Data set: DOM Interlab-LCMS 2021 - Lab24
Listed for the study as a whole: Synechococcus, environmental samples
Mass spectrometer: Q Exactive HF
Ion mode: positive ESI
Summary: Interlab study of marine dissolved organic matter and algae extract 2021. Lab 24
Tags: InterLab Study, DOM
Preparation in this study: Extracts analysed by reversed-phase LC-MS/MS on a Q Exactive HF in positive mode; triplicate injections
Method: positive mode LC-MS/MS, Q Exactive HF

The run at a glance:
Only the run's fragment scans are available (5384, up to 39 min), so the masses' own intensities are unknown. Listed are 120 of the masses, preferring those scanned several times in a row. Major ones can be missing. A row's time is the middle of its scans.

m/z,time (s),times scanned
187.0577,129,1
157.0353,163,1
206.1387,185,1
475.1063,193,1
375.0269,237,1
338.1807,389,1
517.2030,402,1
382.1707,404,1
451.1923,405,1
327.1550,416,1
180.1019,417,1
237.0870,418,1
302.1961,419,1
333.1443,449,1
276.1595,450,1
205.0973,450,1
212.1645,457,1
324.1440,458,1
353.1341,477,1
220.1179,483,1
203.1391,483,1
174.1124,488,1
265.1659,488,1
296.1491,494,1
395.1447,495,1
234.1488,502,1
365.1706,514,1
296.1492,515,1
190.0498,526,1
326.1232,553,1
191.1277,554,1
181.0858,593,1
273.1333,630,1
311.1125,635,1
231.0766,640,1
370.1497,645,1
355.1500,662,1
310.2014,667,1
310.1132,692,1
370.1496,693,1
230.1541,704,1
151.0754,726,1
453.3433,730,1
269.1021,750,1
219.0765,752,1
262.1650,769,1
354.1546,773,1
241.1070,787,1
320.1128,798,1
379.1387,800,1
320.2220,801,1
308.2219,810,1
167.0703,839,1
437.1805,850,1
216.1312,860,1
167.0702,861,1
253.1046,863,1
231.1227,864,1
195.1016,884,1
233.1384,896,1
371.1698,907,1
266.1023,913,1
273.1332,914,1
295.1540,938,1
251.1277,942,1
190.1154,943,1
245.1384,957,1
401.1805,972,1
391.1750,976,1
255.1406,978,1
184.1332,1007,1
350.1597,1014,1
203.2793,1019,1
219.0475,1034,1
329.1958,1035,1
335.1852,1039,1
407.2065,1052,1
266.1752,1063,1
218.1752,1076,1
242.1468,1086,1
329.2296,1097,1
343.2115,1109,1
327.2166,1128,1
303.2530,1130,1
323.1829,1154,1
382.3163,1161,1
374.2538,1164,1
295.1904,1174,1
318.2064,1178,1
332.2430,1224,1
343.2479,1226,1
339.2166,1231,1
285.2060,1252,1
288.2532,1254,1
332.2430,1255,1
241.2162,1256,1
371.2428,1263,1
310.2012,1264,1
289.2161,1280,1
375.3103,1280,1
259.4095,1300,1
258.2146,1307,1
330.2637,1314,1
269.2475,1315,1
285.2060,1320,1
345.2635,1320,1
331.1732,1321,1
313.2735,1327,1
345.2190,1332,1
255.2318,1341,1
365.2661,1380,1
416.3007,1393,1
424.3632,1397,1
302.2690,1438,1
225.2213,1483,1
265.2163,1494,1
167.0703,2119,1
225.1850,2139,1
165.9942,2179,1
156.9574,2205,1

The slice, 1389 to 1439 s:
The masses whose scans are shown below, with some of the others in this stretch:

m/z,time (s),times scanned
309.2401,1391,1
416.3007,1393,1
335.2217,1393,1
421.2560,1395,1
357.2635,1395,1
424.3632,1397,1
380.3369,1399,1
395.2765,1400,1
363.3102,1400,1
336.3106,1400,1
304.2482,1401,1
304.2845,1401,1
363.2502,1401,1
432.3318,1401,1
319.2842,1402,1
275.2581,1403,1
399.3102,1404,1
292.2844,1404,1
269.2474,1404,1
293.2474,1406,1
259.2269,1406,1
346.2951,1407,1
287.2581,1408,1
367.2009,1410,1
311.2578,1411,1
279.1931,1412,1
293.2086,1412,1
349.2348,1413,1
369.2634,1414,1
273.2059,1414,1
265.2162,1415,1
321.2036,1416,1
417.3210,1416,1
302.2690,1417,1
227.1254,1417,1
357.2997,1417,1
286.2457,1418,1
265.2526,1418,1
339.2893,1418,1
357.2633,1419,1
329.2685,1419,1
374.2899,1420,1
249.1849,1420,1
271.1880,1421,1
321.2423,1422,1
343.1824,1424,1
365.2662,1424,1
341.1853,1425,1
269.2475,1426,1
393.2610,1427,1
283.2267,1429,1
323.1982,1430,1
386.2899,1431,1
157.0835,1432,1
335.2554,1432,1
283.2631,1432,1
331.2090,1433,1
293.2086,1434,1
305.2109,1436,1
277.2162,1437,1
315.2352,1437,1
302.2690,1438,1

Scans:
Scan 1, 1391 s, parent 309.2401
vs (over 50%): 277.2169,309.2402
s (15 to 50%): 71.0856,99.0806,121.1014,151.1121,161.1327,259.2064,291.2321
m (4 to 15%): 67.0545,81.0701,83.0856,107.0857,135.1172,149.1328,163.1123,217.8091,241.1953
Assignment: C17H34NaO3+; most likely C17H34O3 as [M+Na]+. No structure assigned. Another ion of the same compound would help confirm this. Estimated probability 0.86.
Peaks: 67.0545: C5H7+; 71.0856: C5H11+; 81.0701: C6H9+; 83.0856: C6H11+; 99.0806: C6H11O+; 107.0857: C8H11+; 121.1014: C9H13+; 135.1172: C10H15+; 149.1328: C11H17+; 151.1121: C10H15O+; 161.1327: C12H17+; 309.2402: C17H34NaO3+ (precursor)

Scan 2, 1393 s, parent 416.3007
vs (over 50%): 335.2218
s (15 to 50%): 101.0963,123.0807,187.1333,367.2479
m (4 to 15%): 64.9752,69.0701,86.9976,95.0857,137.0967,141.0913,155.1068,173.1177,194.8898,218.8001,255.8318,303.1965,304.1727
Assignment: C22H42NO6+; most likely C22H38O6 as [M+NH4]+. No structure assigned. Estimated probability 0.77.
Peaks: 69.0701: C5H9+; 95.0857: C7H11+; 101.0963: C6H13O+; 123.0807: C8H11O+; 137.0967: C9H13O+; 141.0913: C8H13O2+; 155.1068: C9H15O2+; 173.1177: C9H17O3+; 187.1333: C10H19O3+; 303.1965: C19H27O3+; 335.2218: C20H31O4+; 367.2479: C21H35O5+

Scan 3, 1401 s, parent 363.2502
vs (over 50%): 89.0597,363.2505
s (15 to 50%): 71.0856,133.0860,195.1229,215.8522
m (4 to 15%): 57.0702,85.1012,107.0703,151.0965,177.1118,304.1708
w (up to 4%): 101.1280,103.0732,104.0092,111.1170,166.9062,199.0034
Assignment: Best ion formula, uncertain: C20H36NaO4+. Another ion of the same compound would help confirm this. Estimated probability 0.77.
Peaks: 57.0702: C4H9+; 71.0856: C5H11+; 85.1012: C6H13+; 107.0703: C4H11O3+; 111.1170: C8H15+; 151.0965: C6H15O4+; 363.2505: C20H36NaO4+ (precursor)

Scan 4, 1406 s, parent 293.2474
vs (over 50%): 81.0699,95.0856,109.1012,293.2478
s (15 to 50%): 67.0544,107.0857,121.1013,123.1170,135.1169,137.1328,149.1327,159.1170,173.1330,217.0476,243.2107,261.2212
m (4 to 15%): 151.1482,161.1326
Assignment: A weak lead: FA 18:3 methyl ester, C19H32O2, [M+H]+. Estimated probability 0.80.
Peaks: 67.0544: C5H7+; 81.0699: C6H9+; 95.0856: C7H11+; 107.0857: C8H11+; 109.1012: C8H13+; 121.1013: C9H13+; 123.1170: C9H15+; 135.1169: C10H15+; 137.1328: C10H17+; 149.1327: C11H17+; 151.1482: C11H19+; 159.1170: C12H15+; 161.1326: C12H17+; 243.2107: C18H27+; 261.2212: C18H29O+ (CH4O lost); 293.2478: C19H33O2+ (precursor)

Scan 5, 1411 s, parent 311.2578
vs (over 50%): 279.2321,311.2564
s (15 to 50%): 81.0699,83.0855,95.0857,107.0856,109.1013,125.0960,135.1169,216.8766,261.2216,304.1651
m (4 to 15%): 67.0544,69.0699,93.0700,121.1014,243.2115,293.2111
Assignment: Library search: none. Formula: undetermined. Losses from the precursor: CH4O to 279.2321. Fragments with one fitting formula: 135.1169 C10H15+, 125.0960 C8H13O+, 121.1014 C9H13+, 109.1013 C8H13+, 107.0856 C8H11+, 95.0857 C7H11+, 93.0700 C7H9+, 83.0855 C6H11+, 81.0699 C6H9+, 69.0699 C5H9+, 67.0544 C5H7+.

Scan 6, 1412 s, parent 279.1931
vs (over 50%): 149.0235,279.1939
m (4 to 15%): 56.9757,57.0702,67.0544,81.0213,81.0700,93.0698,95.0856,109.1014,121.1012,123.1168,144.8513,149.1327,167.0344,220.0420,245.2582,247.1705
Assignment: Ion formula C15H28NaO3+; adduct and structure open. Another ion of the same compound would help confirm this.

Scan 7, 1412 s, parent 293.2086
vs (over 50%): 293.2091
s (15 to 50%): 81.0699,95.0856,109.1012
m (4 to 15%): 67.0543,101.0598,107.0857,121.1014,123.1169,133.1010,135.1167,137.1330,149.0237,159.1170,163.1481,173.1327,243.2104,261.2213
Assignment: C16H30NaO3+; most likely C16H30O3 as [M+Na]+. No structure assigned. Another ion of the same compound would help confirm this. Estimated probability 0.73.
Peaks: 67.0543: C5H7+; 81.0699: C6H9+; 95.0856: C7H11+; 101.0598: C5H9O2+; 107.0857: C8H11+; 109.1012: C8H13+; 121.1014: C9H13+; 123.1169: C9H15+; 133.1010: C10H13+; 135.1167: C10H15+; 137.1330: C10H17+; 159.1170: C12H15+; 163.1481: C12H19+; 173.1327: C13H17+; 293.2091: C16H30NaO3+ (precursor)

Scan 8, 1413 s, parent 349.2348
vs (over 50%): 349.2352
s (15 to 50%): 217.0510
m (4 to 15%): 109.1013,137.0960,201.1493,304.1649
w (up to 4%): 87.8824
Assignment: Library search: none. Formula: undetermined. Fragments with one fitting formula: 137.0960 C9H13O+, 109.1013 C8H13+.

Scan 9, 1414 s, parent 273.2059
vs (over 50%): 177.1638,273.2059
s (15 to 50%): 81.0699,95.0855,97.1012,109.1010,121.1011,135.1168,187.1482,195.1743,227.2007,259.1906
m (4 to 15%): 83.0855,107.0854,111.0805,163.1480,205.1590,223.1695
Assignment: Tentatively 14-methoxy-14-oxotetradecanoic acid, COC(=O)CCCCCCCCCCCCC(=O)O or a related isomer (C15H28O4, [M+H]+). Estimated probability 0.51.
Peaks: 81.0699: C6H9+; 83.0855: C6H11+; 95.0855: C7H11+; 97.1012: C7H13+; 107.0854: C8H11+; 109.1010: C8H13+; 111.0805: C7H11O+; 121.1011: C9H13+; 135.1168: C10H15+; 163.1480: C12H19+; 177.1638: C13H21+; 187.1482: C14H19+; 195.1743: C13H23O+ (C2H6O3 lost); 205.1590: C14H21O+; 223.1695: C14H23O2+; 227.2007: C14H27O2+ (CH2O2 lost); 259.1906: C14H27O4+ (CH2 lost); 273.2059: C15H29O4+ (precursor)
Candidates for C15H28O4 [M+H]+, with the chance of each: 14-methoxy-14-oxotetradecanoic acid, COC(=O)CCCCCCCCCCCCC(=O)O, p=0.25; Pentadecanedioic acid, O=C(O)CCCCCCCCCCCCCC(=O)O, p=0.06; other, p=0.69

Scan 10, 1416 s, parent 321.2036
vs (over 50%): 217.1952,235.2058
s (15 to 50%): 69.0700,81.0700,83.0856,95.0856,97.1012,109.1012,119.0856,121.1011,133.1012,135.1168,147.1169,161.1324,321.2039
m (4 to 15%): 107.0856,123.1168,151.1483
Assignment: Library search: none. Tentative formulas, best first: C17H30NaO4+, score 0.28. Fragments with one fitting formula: 151.1483 C11H19+, 135.1168 C10H15+, 123.1168 C9H15+, 121.1011 C9H13+, 119.0856 C9H11+, 109.1012 C8H13+, 107.0856 C8H11+, 97.1012 C7H13+, 95.0856 C7H11+, 83.0856 C6H11+, 81.0700 C6H9+, 69.0700 C5H9+.

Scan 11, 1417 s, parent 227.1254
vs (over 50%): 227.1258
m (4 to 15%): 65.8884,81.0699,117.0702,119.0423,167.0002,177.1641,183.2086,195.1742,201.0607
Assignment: Best ion formula, uncertain: C10H20NaO4+. A better scan would help confirm this.

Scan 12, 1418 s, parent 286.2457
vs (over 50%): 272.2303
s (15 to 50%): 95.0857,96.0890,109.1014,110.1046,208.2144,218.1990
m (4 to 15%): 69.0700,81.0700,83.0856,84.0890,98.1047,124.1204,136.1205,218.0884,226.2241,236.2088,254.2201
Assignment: Best ion formula, uncertain: C17H33O3+. The selected precursor is its M+1 isotope peak.

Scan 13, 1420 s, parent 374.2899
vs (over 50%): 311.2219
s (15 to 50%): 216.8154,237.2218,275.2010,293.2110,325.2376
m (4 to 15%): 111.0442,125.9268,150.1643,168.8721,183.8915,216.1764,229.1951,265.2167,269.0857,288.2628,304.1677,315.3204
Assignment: C20H40NO5+; most likely C20H36O5 as [M+NH4]+. No structure assigned. Estimated probability 0.95.
Peaks: 111.0442: C6H7O2+; 229.1951: C17H25+; 237.2218: C16H29O+; 265.2167: C17H29O2+; 275.2010: C18H27O2+; 293.2110: C18H29O3+; 311.2219: C18H31O4+; 325.2376: C19H33O4+

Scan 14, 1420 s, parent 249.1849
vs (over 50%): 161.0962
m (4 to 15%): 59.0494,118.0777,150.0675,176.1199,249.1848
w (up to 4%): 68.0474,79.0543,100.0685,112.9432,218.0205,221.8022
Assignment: C16H25O2+; most likely C16H24O2 as [M+H]+. No structure assigned. Estimated probability 0.90.
Peaks: 59.0494: C3H7O+; 161.0962: C11H13O+ (C5H12O lost); 176.1199: C12H16O+•; 249.1848: C16H25O2+ (precursor)

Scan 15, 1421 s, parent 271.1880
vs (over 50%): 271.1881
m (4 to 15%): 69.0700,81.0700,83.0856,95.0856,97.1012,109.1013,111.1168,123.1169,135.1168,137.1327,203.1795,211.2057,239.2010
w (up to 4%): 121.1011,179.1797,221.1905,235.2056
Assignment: C13H28NaO4+; most likely C13H28O4 as [M+Na]+. No structure assigned. Another ion of the same compound would help confirm this. Estimated probability 0.78.
Peaks: 69.0700: C5H9+; 81.0700: C6H9+; 83.0856: C6H11+; 95.0856: C7H11+; 97.1012: C7H13+; 109.1013: C8H13+; 111.1168: C8H15+; 121.1011: C9H13+; 123.1169: C9H15+; 135.1168: C10H15+; 137.1327: C10H17+; 179.1797: C13H23+; 271.1881: C13H28NaO4+ (precursor)

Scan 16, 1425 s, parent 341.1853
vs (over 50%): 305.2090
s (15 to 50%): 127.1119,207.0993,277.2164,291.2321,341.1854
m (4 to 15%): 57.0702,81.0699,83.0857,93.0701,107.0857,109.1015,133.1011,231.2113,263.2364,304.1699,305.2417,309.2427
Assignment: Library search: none. Formula: undetermined. Losses from the precursor: HCl to 305.2090. Fragments with one fitting formula: 133.1011 C10H13+, 127.1119 C8H15O+, 109.1015 C8H13+, 107.0857 C8H11+, 93.0701 C7H9+, 83.0857 C6H11+, 81.0699 C6H9+, 57.0702 C4H9+.

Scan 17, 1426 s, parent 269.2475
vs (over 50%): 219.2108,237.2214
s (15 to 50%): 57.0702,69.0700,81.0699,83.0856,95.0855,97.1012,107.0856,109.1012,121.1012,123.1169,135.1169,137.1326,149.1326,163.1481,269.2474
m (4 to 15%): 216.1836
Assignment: Ion formula C17H33O2+; adduct and structure open. Estimated probability 1.00.
Peaks: 57.0702: C4H9+; 69.0700: C5H9+; 81.0699: C6H9+; 83.0856: C6H11+; 95.0855: C7H11+; 97.1012: C7H13+; 107.0856: C8H11+; 109.1012: C8H13+; 121.1012: C9H13+; 123.1169: C9H15+; 135.1169: C10H15+; 137.1326: C10H17+; 219.2108: C16H27+; 237.2214: C16H29O+ (CH4O lost); 269.2474: C17H33O2+ (precursor)
Candidates for C17H34O3 [M+H-H2O]+, with the chance of each: methyl 7-hydroxyhexadecanoate, CCCCCCCCCC(O)CCCCCC(=O)OC, p=0.07; methyl 10-hydroxyhexadecanoate, CCCCCCC(O)CCCCCCCCC(=O)OC, p=0.07; methyl 8-hydroxyhexadecanoate, CCCCCCCCC(O)CCCCCCC(=O)OC, p=0.06; methyl 6-hydroxyhexadecanoate, CCCCCCCCCCC(O)CCCCC(=O)OC, p=0.05; methyl 9-hydroxyhexadecanoate, CCCCCCCC(O)CCCCCCCC(=O)OC, p=0.03; other, p=0.72

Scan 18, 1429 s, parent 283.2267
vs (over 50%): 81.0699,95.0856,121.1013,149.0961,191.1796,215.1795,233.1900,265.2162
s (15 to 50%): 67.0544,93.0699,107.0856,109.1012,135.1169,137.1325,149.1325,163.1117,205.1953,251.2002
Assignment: Ion formula C17H31O3+; adduct and structure open. Estimated probability 0.99.
Peaks: 67.0544: C5H7+; 81.0699: C6H9+; 93.0699: C7H9+; 95.0856: C7H11+; 107.0856: C8H11+; 109.1012: C8H13+; 121.1013: C9H13+; 135.1169: C10H15+; 137.1325: C10H17+; 149.0961: C10H13O+; 149.1325: C11H17+; 191.1796: C14H23+ (C3H8O3 lost); 205.1953: C15H25+ (C2H6O3 lost); 215.1795: C16H23+; 233.1900: C16H25O+; 251.2002: C16H27O2+ (CH4O lost); 265.2162: C17H29O2+ (H2O lost)

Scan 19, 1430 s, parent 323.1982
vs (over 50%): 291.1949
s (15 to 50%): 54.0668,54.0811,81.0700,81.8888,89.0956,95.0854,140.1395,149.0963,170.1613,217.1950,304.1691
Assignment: Best ion formula, uncertain: C17H32KO3+. Another ion of the same compound would help confirm this.

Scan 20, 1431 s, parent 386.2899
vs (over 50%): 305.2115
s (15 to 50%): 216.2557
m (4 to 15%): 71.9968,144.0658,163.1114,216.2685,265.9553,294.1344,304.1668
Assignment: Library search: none. Tentative formulas, best first: C21H40NO5+, score 0.56. The first would be C21H39NO5 as [M+H]+. Under C21H40NO5+: fragment formulas: 305.2115 C19H29O3+, 163.1114 C11H15O+, 144.0658 C6H10NO3+.

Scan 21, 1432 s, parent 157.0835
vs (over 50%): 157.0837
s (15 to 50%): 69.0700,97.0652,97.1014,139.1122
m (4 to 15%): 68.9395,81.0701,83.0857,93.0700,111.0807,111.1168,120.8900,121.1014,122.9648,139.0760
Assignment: C6H14NaO3+; most likely C6H14O3 as [M+Na]+. No structure assigned.

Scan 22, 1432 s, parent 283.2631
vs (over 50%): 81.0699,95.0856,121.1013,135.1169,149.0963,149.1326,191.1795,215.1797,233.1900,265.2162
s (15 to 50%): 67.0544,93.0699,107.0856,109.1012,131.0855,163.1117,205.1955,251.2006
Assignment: C18H35O2+; most likely C18H34O2 as [M+H]+. No structure assigned. Estimated probability 0.86.
Peaks: 67.0544: C5H7+; 81.0699: C6H9+; 93.0699: C7H9+; 95.0856: C7H11+; 107.0856: C8H11+; 109.1012: C8H13+; 121.1013: C9H13+; 135.1169: C10H15+; 149.1326: C11H17+; 205.1955: C15H25+

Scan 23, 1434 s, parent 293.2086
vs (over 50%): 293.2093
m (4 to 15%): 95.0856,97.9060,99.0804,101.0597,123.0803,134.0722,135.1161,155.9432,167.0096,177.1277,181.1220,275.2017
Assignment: C16H30NaO3+; most likely C16H30O3 as [M+Na]+. No structure assigned. Another ion of the same compound would help confirm this. Estimated probability 0.84.
Peaks: 95.0856: C7H11+; 99.0804: C6H11O+; 101.0597: C5H9O2+; 123.0803: C8H11O+; 135.1161: C10H15+; 181.1220: C11H17O2+; 293.2093: C16H30NaO3+ (precursor)

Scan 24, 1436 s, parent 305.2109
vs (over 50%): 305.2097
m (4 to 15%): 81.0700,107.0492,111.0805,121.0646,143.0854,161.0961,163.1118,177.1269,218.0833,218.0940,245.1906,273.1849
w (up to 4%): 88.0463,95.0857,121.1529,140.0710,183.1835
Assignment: Ion formula C19H29O3+; adduct and structure open. Estimated probability 0.96.
Peaks: 81.0700: C6H9+; 95.0857: C7H11+; 107.0492: C7H7O+; 111.0805: C7H11O+; 121.0646: C8H9O+; 143.0854: C11H11+; 161.0961: C11H13O+; 163.1118: C11H15O+; 177.1269: C12H17O+; 245.1906: C17H25O+ (C2H4O2 lost); 273.1849: C18H25O2+ (CH4O lost); 305.2097: C19H29O3+ (precursor)

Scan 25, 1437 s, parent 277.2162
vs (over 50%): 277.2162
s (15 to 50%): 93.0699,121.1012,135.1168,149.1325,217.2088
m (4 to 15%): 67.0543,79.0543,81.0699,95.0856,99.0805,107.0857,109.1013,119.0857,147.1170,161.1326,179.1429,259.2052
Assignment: Ion formula C18H29O2+; adduct and structure open. Estimated probability 1.00.
Peaks: 67.0543: C5H7+; 79.0543: C6H7+; 81.0699: C6H9+; 93.0699: C7H9+; 95.0856: C7H11+; 99.0805: C6H11O+; 107.0857: C8H11+; 109.1013: C8H13+; 119.0857: C9H11+; 121.1012: C9H13+; 135.1168: C10H15+; 147.1170: C11H15+; 149.1325: C11H17+; 161.1326: C12H17+; 179.1429: C12H19O+ (C6H10O lost); 259.2052: C18H27O+ (H2O lost); 277.2162: C18H29O2+ (precursor)

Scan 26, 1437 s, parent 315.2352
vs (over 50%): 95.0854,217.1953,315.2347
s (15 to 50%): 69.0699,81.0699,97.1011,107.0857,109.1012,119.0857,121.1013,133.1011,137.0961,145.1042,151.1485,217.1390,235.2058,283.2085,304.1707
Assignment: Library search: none. Tentative formulas, best first: C18H35O2S+, score 0.67. Under C18H35O2S+: assigned ions: 283.2085 C17H31OS+, 235.2058 C16H27O+, 217.1953 C16H25+, 151.1485 C11H19+, 145.1042 C8H17S+, 137.0961 C9H13O+, 133.1011 C10H13+, 121.1013 C9H13+, 119.0857 C9H11+, 109.1012 C8H13+, 107.0857 C8H11+, 97.1011 C7H13+, 95.0854 C7H11+, 81.0699 C6H9+, 69.0699 C5H9+. Losses from the precursor: CH4O to 283.2085.

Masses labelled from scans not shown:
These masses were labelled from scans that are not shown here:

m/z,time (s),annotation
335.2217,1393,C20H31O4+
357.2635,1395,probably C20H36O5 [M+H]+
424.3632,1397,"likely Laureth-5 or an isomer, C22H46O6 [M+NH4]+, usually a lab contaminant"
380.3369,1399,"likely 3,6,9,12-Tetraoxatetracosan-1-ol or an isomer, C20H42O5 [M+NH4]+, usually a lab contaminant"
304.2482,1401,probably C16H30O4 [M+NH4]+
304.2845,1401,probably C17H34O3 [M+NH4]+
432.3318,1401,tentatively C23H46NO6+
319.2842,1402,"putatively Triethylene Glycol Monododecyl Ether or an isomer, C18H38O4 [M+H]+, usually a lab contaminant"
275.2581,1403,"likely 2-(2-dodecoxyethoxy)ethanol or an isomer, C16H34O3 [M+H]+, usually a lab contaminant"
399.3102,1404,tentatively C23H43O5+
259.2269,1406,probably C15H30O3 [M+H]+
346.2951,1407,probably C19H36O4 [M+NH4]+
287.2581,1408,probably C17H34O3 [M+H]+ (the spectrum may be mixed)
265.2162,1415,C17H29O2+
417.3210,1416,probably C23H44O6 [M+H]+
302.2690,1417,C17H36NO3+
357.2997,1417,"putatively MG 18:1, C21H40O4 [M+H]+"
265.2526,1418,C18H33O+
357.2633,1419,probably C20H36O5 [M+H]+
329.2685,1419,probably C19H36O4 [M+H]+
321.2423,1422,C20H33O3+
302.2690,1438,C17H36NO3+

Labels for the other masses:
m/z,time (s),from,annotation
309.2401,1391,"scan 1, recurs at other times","probably C17H34O3 [M+Na]+ (perhaps background, or a peak's tail)"
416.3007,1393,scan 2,probably C22H38O6 [M+NH4]+
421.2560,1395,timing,probably [M+Na]+ of the molecule that gives 416.3007 (C22H38O6)
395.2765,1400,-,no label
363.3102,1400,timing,"probably [M+H]+ of the molecule that gives 380.3369 (likely 3,6,9,12-Tetraoxatetracosan-1-ol or an isomer), usually a lab contaminant"
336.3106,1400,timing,"probably [M+NH4]+ of the molecule that gives 319.2842 (putatively Triethylene Glycol Monododecyl Ether or an isomer), usually a lab contaminant"
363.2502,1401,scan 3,tentatively C20H36NaO4+
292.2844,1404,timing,"probably [M+NH4]+ of the molecule that gives 275.2581 (likely 2-(2-dodecoxyethoxy)ethanol or an isomer), usually a lab contaminant"
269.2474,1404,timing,probably [M+H-H2O]+ of the molecule that gives 287.2581 (C17H34O3)
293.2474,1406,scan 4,"tentatively FA 18:3 methyl ester, C19H32O2 [M+H]+"
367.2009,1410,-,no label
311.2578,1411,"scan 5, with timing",probably [M+H-H2O]+ of the molecule that gives 346.2951 (C19H36O4)
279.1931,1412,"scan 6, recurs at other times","probably C15H28NaO3+ (perhaps background, or a peak's tail)"
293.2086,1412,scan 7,probably C16H30O3 [M+Na]+
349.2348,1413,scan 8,no label
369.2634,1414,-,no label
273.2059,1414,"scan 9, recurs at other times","tentatively 14-methoxy-14-oxotetradecanoic acid or an isomer, C15H28O4 [M+H]+ (perhaps background, or a peak's tail)"
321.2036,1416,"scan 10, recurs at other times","no label (perhaps background, or a peak's tail)"
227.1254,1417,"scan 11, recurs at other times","tentatively C10H20NaO4+ (perhaps background, or a peak's tail)"
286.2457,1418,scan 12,perhaps an isotope peak of C17H33O3+
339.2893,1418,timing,probably [M+H-H2O]+ of the molecule that gives 357.2997 (putatively MG 18:1)
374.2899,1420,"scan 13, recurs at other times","probably C20H36O5 [M+NH4]+ (perhaps background, or a peak's tail)"
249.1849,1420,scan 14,probably C16H24O2 [M+H]+
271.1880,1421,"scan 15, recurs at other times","probably C13H28O4 [M+Na]+ (perhaps background, or a peak's tail)"
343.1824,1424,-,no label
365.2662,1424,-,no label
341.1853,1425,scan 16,no label
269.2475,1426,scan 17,C17H33O2+
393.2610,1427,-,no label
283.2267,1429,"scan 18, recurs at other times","C17H31O3+ (perhaps background, or a peak's tail)"
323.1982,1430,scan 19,tentatively C17H32KO3+
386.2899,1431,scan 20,no label
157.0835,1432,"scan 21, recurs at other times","probably C6H14O3 [M+Na]+ (perhaps background, or a peak's tail)"
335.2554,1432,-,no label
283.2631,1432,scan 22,probably C18H34O2 [M+H]+
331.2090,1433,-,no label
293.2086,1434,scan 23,probably C16H30O3 [M+Na]+
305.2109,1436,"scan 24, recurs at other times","C19H29O3+ (perhaps background, or a peak's tail)"
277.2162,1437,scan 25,C18H29O2+
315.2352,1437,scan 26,no label

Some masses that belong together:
- At 1393 s, 2 masses probably come from one molecule, C22H38O6: 416.3007 [M+NH4]+ and 421.2560 [M+Na]+.
- At 1399 s, 2 masses probably come from one molecule, likely 3,6,9,12-Tetraoxatetracosan-1-ol or an isomer (C20H42O5), usually a lab contaminant: 380.3369 [M+NH4]+ and 363.3102 [M+H]+.
- At 1402 s, 2 masses probably come from one molecule, putatively Triethylene Glycol Monododecyl Ether or an isomer (C18H38O4), usually a lab contaminant: 319.2842 [M+H]+ and 336.3106 [M+NH4]+.
- At 1403 s, 2 masses probably come from one molecule, likely 2-(2-dodecoxyethoxy)ethanol or an isomer (C16H34O3), usually a lab contaminant: 275.2581 [M+H]+ and 292.2844 [M+NH4]+.
- At 1407 s, 2 masses probably come from one molecule, C19H36O4: 346.2951 [M+NH4]+ and 311.2578 [M+H-H2O]+.
- At 1408 s, 2 masses probably come from one molecule, C17H34O3: 287.2581 [M+H]+ and 269.2474 [M+H-H2O]+.
- At 1417 s, 2 masses probably come from one molecule, putatively MG 18:1 (C21H40O4): 357.2997 [M+H]+ and 339.2893 [M+H-H2O]+.